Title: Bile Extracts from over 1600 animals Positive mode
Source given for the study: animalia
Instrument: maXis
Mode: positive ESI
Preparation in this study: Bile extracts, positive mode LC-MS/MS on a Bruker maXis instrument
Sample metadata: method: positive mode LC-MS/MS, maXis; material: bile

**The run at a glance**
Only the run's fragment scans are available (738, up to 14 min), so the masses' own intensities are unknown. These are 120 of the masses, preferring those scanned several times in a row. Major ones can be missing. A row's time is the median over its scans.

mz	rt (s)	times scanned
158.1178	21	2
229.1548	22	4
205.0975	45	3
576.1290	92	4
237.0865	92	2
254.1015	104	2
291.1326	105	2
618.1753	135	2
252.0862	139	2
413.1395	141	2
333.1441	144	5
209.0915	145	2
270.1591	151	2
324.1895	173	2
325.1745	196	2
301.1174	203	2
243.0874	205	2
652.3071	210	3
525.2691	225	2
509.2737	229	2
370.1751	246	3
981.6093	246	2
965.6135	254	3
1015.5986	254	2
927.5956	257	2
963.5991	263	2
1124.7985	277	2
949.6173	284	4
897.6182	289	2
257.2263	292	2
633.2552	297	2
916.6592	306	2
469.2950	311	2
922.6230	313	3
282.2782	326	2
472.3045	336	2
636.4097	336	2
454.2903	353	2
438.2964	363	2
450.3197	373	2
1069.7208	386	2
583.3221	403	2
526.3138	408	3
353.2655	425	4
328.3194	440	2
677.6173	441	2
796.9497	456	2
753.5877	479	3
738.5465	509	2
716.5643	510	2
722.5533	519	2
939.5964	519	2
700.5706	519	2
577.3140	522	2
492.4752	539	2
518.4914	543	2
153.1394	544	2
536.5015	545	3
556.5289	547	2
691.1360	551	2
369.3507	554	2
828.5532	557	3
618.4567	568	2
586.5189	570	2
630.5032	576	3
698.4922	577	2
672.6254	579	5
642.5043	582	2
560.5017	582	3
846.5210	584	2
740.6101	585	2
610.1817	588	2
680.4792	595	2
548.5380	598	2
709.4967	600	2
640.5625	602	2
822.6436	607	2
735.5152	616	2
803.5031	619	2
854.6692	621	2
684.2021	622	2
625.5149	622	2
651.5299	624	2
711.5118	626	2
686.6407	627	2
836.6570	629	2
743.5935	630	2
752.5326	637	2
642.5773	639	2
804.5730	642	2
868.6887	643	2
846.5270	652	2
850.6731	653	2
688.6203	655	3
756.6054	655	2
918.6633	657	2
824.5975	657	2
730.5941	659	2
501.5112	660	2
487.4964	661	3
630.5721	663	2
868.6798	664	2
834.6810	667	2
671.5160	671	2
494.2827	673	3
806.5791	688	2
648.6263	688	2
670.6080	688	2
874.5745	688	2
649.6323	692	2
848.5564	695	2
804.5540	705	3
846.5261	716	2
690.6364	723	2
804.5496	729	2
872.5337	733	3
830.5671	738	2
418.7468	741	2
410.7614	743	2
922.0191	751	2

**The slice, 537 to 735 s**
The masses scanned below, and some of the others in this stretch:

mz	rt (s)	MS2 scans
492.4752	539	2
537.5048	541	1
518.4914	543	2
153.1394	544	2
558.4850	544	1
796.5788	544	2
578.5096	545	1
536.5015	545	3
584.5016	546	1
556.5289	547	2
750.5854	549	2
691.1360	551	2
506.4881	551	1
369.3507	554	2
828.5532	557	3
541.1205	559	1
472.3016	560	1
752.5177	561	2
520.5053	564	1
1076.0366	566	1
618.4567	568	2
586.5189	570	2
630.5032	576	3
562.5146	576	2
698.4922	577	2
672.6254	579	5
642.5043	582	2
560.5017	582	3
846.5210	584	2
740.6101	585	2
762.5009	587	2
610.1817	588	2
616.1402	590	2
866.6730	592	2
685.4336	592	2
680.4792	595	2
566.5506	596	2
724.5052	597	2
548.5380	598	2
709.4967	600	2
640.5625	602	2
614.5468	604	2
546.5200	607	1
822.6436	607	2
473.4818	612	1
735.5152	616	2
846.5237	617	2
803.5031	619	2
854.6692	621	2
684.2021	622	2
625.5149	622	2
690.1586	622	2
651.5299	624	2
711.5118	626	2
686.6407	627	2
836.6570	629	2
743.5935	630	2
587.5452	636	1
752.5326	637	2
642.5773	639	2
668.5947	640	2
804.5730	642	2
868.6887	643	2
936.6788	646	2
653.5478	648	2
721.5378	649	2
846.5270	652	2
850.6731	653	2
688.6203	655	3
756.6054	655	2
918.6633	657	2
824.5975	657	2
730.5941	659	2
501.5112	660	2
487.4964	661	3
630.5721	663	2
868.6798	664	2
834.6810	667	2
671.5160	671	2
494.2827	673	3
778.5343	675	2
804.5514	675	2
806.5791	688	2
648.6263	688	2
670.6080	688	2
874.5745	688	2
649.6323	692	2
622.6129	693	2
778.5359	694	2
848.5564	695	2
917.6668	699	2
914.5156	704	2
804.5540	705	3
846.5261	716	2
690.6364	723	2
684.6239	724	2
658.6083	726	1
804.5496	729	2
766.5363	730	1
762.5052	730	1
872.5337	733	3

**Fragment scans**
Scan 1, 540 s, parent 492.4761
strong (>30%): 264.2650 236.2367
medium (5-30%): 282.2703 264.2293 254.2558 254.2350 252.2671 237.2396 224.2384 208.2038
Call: Tentatively the lipid Cer 32:1;O2 (C32H63NO3, [M+H-H2O]+). Another ion of the same compound would help confirm this.
Peak formulas, by exact mass: m/z 224.2384 C15H30N+ | m/z 236.2367 C16H30N+ | m/z 252.2671 C17H34N+

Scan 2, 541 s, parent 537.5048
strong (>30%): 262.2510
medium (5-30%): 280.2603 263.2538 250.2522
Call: Tentatively the lipid Cer 34:2;O2 (C34H65NO3, [M+H]+). The selected precursor is its M+1 isotope peak.

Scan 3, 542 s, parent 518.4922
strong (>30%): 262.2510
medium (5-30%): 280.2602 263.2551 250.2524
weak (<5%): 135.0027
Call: Tentatively the lipid Cer 34:2;O2 (C34H65NO3, [M+H-H2O]+). This scan alone may not settle the call.
Peak formulas, by exact mass: m/z 250.2524 C17H32N+ | m/z 262.2510 C18H32N+

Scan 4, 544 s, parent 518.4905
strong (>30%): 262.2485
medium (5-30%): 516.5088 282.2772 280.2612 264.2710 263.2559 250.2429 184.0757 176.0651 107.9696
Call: The ion is C34H64NO2+. This scan alone may not settle the call. Some main peaks are unassigned, so the spectrum may be mixed.

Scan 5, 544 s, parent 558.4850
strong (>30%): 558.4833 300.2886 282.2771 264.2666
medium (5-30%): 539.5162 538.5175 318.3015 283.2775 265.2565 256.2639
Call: Likely the lipid Cer 36:5;O2 (C36H63NO3, [M+H]+). This scan alone may not settle the call.
Peak formulas, by exact mass: m/z 256.2639 C16H34NO+ | m/z 264.2666 C18H34N+ | m/z 282.2771 C18H36NO+ | m/z 300.2886 C18H38NO2+ | m/z 318.3015 C18H40NO3+ | m/z 558.4833 C36H64NO3+ precursor

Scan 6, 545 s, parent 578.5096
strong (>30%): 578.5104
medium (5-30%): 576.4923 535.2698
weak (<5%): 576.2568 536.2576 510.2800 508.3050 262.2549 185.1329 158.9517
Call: The ion is C34H69NNaO4+. Another ion of the same compound would help confirm this.

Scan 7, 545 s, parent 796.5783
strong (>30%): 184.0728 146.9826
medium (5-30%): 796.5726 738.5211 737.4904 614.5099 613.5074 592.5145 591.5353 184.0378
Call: C45H83NO8P+; most likely C45H82NO8P as [M+H]+. No structure assigned. Likely class: Glycerophospholipids. This scan alone may not settle the call.
Peak formulas, by exact mass: m/z 146.9826 C4H4O4P+ | m/z 184.0728 C5H15NO4P+ | m/z 591.5353 C38H71O4+

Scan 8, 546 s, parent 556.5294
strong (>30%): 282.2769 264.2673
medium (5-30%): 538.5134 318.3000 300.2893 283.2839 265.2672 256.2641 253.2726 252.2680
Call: Tentatively the lipid Cer 34:0;O3 (C34H69NO4, [M+H]+).
Peak formulas, by exact mass: m/z 252.2680 C17H34N+ | m/z 256.2641 C16H34NO+ | m/z 264.2673 C18H34N+ | m/z 282.2769 C18H36NO+ | m/z 300.2893 C18H38NO2+ | m/z 318.3000 C18H40NO3+

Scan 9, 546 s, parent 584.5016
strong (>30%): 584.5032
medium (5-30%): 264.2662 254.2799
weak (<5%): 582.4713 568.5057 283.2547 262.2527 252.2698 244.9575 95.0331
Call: Best ion formula, uncertain: C38H66NO3+.

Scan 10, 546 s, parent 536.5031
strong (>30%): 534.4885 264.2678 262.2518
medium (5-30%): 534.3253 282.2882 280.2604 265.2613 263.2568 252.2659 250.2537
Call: C34H66NO3+; most likely C34H65NO3 as [M+H]+. No structure assigned. Likely class: Sphingolipids. This scan alone may not settle the call.
Peak formulas, by exact mass: m/z 250.2537 C17H32N+ | m/z 262.2518 C18H32N+ | m/z 264.2678 C18H34N+

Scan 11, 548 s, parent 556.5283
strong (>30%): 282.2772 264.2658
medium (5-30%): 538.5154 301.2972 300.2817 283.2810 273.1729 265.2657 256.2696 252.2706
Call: Best ion formula, uncertain: C34H70NO4+. This spectrum alone may not be enough to confirm it. Some main peaks are unassigned, so the spectrum may be mixed.

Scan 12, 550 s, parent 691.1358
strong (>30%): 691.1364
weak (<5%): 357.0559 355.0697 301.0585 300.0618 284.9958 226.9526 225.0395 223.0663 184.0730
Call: Likely inorganic or metal-containing ion. This scan alone may not settle the call.

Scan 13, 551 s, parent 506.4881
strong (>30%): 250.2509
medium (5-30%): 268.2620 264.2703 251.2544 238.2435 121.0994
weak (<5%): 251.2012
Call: Best ion formula, uncertain: C33H64NO2+. This scan alone may not settle the call.
Peak formulas, by exact mass: m/z 250.2509 C17H32N+ | m/z 251.2012 C16H27O2+ | m/z 264.2703 C18H34N+ | m/z 268.2620 C17H34NO+

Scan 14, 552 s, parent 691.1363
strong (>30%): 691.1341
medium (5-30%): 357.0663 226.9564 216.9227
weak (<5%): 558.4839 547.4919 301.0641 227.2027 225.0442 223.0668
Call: Likely inorganic or metal-containing ion. This scan alone may not settle the call.

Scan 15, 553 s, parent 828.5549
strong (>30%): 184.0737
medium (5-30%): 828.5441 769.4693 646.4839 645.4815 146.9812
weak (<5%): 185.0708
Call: Best ion formula, uncertain: C46H80NNaO8P+. Likely class: Glycerophospholipids.
Peak formulas, by exact mass: m/z 146.9812 C2H5NaO4P+ | m/z 828.5441 C46H80NNaO8P+ precursor

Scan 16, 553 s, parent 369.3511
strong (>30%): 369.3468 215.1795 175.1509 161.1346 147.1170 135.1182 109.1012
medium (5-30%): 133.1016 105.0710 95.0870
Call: C27H45+; most likely C27H48O2 as [M+H-2H2O]+. No structure assigned. Likely class: Steroids and steroid derivatives.
Candidates for C27H48O2 [M+H-2H2O]+, with the chance of each: 5-beta-cholestan-3-beta,6-beta-diol, CC(C)CCCC(C)C1CCC2C3CC(O)C4CC(O)CCC4(C)C3CCC12C (0.13) | CC(C)CCCC(C)C1CCC2C3CCC4CC(O)CC(O)C4(C)C3CCC12C (0.06) | 5beta-cholestane-3alpha,7alpha-diol, CC(C)CCCC(C)C1CCC2C3C(O)CC4CC(O)CCC4(C)C3CCC12C (0.05) | 5alpha-Hydroxycholesterol, CC(C)CCCC(C)C1CCC2C3CCC4(O)CC(O)CCC4(C)C3CCC12C (0.05) | none of these (0.71)
Peak formulas, by exact mass: m/z 105.0710 C8H9+ | m/z 109.1012 C8H13+ | m/z 133.1016 C10H13+ | m/z 147.1170 C11H15+ | m/z 215.1795 C16H23+ (loss of C11H22) | m/z 369.3468 C27H45+ precursor

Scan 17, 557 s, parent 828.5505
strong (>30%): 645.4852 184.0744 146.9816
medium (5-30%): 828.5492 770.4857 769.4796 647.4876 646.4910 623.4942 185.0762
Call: Best ion formula, uncertain: C46H80NNaO8P+. Likely class: Glycerophospholipids.
Peak formulas, by exact mass: m/z 146.9816 C2H5NaO4P+ | m/z 769.4796 C43H71NaO8P+ (loss of C3H9N) | m/z 828.5492 C46H80NNaO8P+ precursor

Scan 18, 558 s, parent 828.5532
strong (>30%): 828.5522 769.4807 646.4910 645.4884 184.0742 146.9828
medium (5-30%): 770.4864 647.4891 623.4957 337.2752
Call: Best ion formula, uncertain: C46H80NNaO8P+. Likely class: Glycerophospholipids.
Peak formulas, by exact mass: m/z 337.2752 C21H37O3+ | m/z 769.4807 C43H71NaO8P+ (loss of C3H9N) | m/z 828.5522 C46H80NNaO8P+ precursor

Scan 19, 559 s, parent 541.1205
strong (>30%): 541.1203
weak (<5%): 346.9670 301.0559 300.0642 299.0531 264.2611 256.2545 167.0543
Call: Likely siloxane background ion. This scan alone may not settle the call.

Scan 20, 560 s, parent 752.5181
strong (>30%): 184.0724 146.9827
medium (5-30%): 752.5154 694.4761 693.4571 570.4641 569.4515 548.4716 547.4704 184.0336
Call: Best ion formula, uncertain: C42H75NO8P+.
Peak formulas, by exact mass: m/z 146.9827 C4H4O4P+ | m/z 184.0724 C5H15NO4P+ | m/z 547.4704 C35H63O4+ | m/z 694.4761 C39H69NO7P+ (loss of C3H6O) | m/z 752.5154 C42H75NO8P+ precursor

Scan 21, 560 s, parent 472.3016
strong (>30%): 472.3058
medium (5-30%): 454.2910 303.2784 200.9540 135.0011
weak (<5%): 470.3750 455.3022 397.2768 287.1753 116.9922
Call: Best ion formula, uncertain: C26H43NNaO5+.

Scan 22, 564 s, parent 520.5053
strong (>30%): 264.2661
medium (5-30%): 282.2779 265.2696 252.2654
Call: The ion is C34H66NO2+. Likely class: Sphingolipids.
Peak formulas, by exact mass: m/z 264.2661 C18H34N+ | m/z 282.2779 C18H36NO+

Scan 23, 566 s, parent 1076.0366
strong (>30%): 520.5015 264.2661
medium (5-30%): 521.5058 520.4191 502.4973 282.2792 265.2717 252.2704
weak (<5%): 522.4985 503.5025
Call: The ion is C68H135N2O6+. Likely class: Sphingolipids.
Peak formulas, by exact mass: m/z 264.2661 C18H34N+ | m/z 282.2792 C18H36NO+ | m/z 502.4973 C34H64NO+

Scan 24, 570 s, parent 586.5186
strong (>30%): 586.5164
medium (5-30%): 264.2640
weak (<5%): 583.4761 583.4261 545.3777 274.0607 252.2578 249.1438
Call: Best ion formula, uncertain: C38H68NO3+.

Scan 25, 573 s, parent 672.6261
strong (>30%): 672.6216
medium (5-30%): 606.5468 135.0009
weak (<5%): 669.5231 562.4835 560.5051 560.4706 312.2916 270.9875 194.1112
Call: Best ion formula, uncertain: C42H83NNaO3+. Another ion of the same compound would help confirm this.

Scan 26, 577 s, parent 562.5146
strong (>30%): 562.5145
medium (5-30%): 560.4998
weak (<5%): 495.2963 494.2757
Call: Best ion formula, uncertain: C36H68NO3+. This scan alone may not settle the call.

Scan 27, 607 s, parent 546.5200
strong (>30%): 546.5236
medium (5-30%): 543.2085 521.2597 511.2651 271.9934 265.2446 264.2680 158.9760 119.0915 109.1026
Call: Cer 18:1;O2/18:1, C36H69NO3, [M+H-H2O]+; ceramide by its class-specific fragments. Double-bond positions are not determined.
Peak formulas, by exact mass: m/z 264.2680 C18H34N+ | m/z 546.5236 C36H68NO2+ precursor

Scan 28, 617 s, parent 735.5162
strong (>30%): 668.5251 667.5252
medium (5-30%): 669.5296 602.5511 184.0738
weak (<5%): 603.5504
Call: Tentative formulas, best first: C39H76O10P+, score 0.33. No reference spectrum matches.

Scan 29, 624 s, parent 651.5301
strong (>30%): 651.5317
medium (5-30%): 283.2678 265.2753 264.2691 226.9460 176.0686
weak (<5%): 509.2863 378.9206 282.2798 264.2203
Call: Best ion formula, uncertain: C38H71N2O6+. This scan alone may not settle the call.
Peak formulas, by exact mass: m/z 264.2691 C18H34N+ | m/z 282.2798 C18H36NO+ | m/z 651.5317 C38H71N2O6+ precursor

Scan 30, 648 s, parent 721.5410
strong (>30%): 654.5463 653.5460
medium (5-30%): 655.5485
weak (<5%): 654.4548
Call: Tentative formulas, best first: C39H78O9P+, score 0.10. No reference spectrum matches.

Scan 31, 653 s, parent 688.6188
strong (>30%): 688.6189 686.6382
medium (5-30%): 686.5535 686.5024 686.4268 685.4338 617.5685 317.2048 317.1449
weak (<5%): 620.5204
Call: Likely inorganic or metal-containing ion. This scan alone may not settle the call.

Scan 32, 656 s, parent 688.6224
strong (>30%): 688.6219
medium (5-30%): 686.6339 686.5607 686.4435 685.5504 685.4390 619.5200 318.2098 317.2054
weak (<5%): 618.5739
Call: Likely inorganic or metal-containing ion. This scan alone may not settle the call.

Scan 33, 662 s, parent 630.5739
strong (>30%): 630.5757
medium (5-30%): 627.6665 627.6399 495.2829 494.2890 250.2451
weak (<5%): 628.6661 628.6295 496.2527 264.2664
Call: Best ion formula, uncertain: C39H77NNaO3+. This scan alone may not settle the call.

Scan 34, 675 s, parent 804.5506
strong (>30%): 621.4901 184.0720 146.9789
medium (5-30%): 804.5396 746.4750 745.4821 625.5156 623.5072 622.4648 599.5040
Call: Best ion formula, uncertain: C44H80NNaO8P+. Likely class: Glycerophospholipids.
Peak formulas, by exact mass: m/z 621.4901 C41H65O4+ | m/z 745.4821 C41H71NaO8P+ (loss of C3H9N) | m/z 746.4750 C40H70NNaO8P+ (loss of C4H10)

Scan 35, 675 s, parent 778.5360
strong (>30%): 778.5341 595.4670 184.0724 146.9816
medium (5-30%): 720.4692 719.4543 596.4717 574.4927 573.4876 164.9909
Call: C42H78NNaO8P+; most likely C42H78NO8P as [M+Na]+. No structure assigned. Likely class: Glycerophospholipids.
Peak formulas, by exact mass: m/z 146.9816 C2H5NaO4P+ | m/z 164.9909 C2H7NaO5P+ | m/z 778.5341 C42H78NNaO8P+ precursor

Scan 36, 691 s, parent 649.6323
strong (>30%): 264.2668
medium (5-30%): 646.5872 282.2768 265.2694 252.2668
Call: Tentatively the lipid Cer 42:2;O2 (C42H81NO3, [M+H]+). The selected precursor is its M+1 isotope peak.

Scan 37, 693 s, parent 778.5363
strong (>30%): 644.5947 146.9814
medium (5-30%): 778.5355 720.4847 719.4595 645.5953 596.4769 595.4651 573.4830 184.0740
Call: The ion is C44H77NO8P+. Some main peaks are unassigned, so the spectrum may be mixed.

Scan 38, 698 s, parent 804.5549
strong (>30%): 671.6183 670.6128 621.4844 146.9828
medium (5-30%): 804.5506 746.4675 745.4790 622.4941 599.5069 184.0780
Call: Best ion formula, uncertain: C46H79NO8P+. Some main peaks are unassigned, so the spectrum may be mixed.

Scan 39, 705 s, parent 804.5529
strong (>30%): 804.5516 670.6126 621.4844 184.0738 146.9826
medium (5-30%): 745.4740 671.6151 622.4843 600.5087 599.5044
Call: Likely the lipid PC 38:7 (C46H78NO8P, [M+H]+).
Peak formulas, by exact mass: m/z 146.9826 C4H4O4P+ | m/z 184.0738 C5H15NO4P+ | m/z 599.5044 C39H67O4+ | m/z 745.4740 C43H70O8P+ (loss of C3H9N) | m/z 804.5516 C46H79NO8P+ precursor

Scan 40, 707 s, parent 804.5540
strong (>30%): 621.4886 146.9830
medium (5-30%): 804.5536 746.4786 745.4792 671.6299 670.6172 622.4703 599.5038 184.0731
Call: C46H79NO8P+; most likely C46H78NO8P as [M+H]+. No structure assigned. Likely class: Glycerophospholipids.
Peak formulas, by exact mass: m/z 146.9830 C4H4O4P+ | m/z 184.0731 C5H15NO4P+ | m/z 599.5038 C39H67O4+ | m/z 745.4792 C43H70O8P+ (loss of C3H9N) | m/z 746.4786 C42H69NO8P+ (loss of C4H10) | m/z 804.5536 C46H79NO8P+ precursor

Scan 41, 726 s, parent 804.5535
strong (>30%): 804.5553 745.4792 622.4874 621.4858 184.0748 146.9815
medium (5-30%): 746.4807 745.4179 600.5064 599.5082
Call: Tentatively the lipid PC 36:4 (C44H80NO8P, [M+Na]+).
Peak formulas, by exact mass: m/z 146.9815 C2H5NaO4P+ | m/z 184.0748 C12H10NO+ | m/z 599.5082 C34H73NaO4P+ | m/z 745.4792 C41H71NaO8P+ (loss of C3H9N) | m/z 804.5553 C44H80NNaO8P+ precursor

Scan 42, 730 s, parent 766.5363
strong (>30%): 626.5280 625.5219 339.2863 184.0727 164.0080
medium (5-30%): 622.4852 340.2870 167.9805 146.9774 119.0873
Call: The ion is C43H77NO8P+. Likely class: Glycerophospholipids.
Peak formulas, by exact mass: m/z 184.0727 C5H15NO4P+ | m/z 339.2863 C21H39O3+ | m/z 622.4852 C40H64NO4+ | m/z 625.5219 C41H69O4+ (loss of C2H8NO4P) | m/z 626.5280 C37H73NO4P+ (loss of C6H4O4)

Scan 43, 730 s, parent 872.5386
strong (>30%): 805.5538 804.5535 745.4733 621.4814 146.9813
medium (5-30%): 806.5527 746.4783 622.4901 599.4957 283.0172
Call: Best ion formula, uncertain: C47H80NNaO10P+. Another ion of the same compound would help confirm this.
Peak formulas, by exact mass: m/z 146.9813 C2H5NaO4P+

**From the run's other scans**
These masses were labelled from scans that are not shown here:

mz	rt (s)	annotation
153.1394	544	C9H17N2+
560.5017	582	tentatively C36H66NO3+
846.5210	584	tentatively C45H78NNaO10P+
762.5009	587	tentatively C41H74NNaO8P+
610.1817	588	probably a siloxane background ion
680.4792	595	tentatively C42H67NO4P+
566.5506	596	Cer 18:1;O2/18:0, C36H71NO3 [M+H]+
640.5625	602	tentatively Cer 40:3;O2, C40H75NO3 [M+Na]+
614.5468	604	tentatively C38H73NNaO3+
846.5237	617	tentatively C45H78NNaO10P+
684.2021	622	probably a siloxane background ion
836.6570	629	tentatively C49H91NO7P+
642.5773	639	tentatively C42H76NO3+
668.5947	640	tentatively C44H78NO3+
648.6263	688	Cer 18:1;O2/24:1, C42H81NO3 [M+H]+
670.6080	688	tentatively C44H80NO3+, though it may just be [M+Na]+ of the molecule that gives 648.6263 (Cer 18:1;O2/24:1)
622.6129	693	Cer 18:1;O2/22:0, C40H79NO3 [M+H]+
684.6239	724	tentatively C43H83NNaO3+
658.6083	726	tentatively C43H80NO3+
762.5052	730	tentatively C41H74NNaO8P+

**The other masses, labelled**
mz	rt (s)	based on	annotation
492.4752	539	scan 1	tentatively Cer 32:1;O2, C32H63NO3 [M+H-H2O]+
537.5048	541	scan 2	perhaps an isotope peak of C34H66NO3+
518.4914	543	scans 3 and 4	tentatively Cer 34:2;O2, C34H65NO3 [M+H-H2O]+
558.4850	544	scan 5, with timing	likely Cer 36:5;O2, C36H63NO3 [M+H]+, though it may just be [M+Na]+ of the molecule that gives 536.5015 (C34H65NO3)
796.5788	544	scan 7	probably C45H82NO8P [M+H]+
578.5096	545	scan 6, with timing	probably [M+Na]+ of the molecule that gives 556.5289 (tentatively Cer 34:0;O3)
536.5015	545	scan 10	probably C34H65NO3 [M+H]+
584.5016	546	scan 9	tentatively C38H66NO3+
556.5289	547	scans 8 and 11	tentatively Cer 34:0;O3, C34H69NO4 [M+H]+
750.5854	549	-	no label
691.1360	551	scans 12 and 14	probably an inorganic or metal-containing ion
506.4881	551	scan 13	tentatively C33H64NO2+
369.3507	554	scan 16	probably C27H48O2 [M+H-2H2O]+
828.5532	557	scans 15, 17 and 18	tentatively C46H80NNaO8P+
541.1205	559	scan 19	probably a siloxane background ion
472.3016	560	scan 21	tentatively C26H43NNaO5+
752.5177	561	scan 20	tentatively C42H75NO8P+
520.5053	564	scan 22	C34H66NO2+
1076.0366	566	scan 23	C68H135N2O6+
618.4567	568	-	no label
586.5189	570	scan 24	tentatively C38H68NO3+
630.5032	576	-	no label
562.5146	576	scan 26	tentatively C36H68NO3+
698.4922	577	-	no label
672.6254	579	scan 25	tentatively C42H83NNaO3+
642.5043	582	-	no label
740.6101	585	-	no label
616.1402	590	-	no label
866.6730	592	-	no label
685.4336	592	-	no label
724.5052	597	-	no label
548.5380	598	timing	probably [M+H-H2O]+ of the molecule that gives 566.5506 (Cer 18:1;O2/18:0)
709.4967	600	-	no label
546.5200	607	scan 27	Cer 18:1;O2/18:1, C36H69NO3 [M+H-H2O]+
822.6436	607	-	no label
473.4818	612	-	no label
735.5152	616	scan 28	no label
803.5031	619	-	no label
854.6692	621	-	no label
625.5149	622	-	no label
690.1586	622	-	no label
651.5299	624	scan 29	tentatively C38H71N2O6+
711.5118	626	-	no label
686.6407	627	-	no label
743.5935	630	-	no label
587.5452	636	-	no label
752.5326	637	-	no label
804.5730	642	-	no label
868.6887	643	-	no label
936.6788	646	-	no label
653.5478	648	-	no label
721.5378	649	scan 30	no label
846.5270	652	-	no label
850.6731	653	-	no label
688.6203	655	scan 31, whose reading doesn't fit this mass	no label
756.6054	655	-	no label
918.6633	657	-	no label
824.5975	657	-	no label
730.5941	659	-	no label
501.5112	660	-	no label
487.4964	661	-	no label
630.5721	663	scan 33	tentatively C39H77NNaO3+
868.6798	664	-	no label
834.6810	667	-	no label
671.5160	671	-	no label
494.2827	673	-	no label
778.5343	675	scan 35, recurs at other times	probably C42H78NO8P [M+Na]+ (perhaps background, or a peak's tail)
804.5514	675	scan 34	tentatively C44H80NNaO8P+
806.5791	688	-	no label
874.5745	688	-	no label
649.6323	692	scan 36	perhaps an isotope peak of C42H82NO3+
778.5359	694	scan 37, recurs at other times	probably C44H77NO8P+ (the spectrum may be mixed) (perhaps background, or a peak's tail)
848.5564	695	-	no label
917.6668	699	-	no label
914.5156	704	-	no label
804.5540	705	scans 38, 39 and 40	likely PC 38:7, C46H78NO8P [M+H]+
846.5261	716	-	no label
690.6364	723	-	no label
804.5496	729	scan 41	tentatively PC 36:4, C44H80NO8P [M+Na]+
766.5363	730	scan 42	C43H77NO8P+
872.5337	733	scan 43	tentatively C47H80NNaO10P+

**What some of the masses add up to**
- At 547 s, 2 masses probably come from one molecule, tentatively Cer 34:0;O3 (C34H69NO4): 556.5289 [M+H]+ and 578.5096 [M+Na]+.
- At 596 s, 2 masses probably come from one molecule, Cer 18:1;O2/18:0 (C36H71NO3): 566.5506 [M+H]+ and 548.5380 [M+H-H2O]+.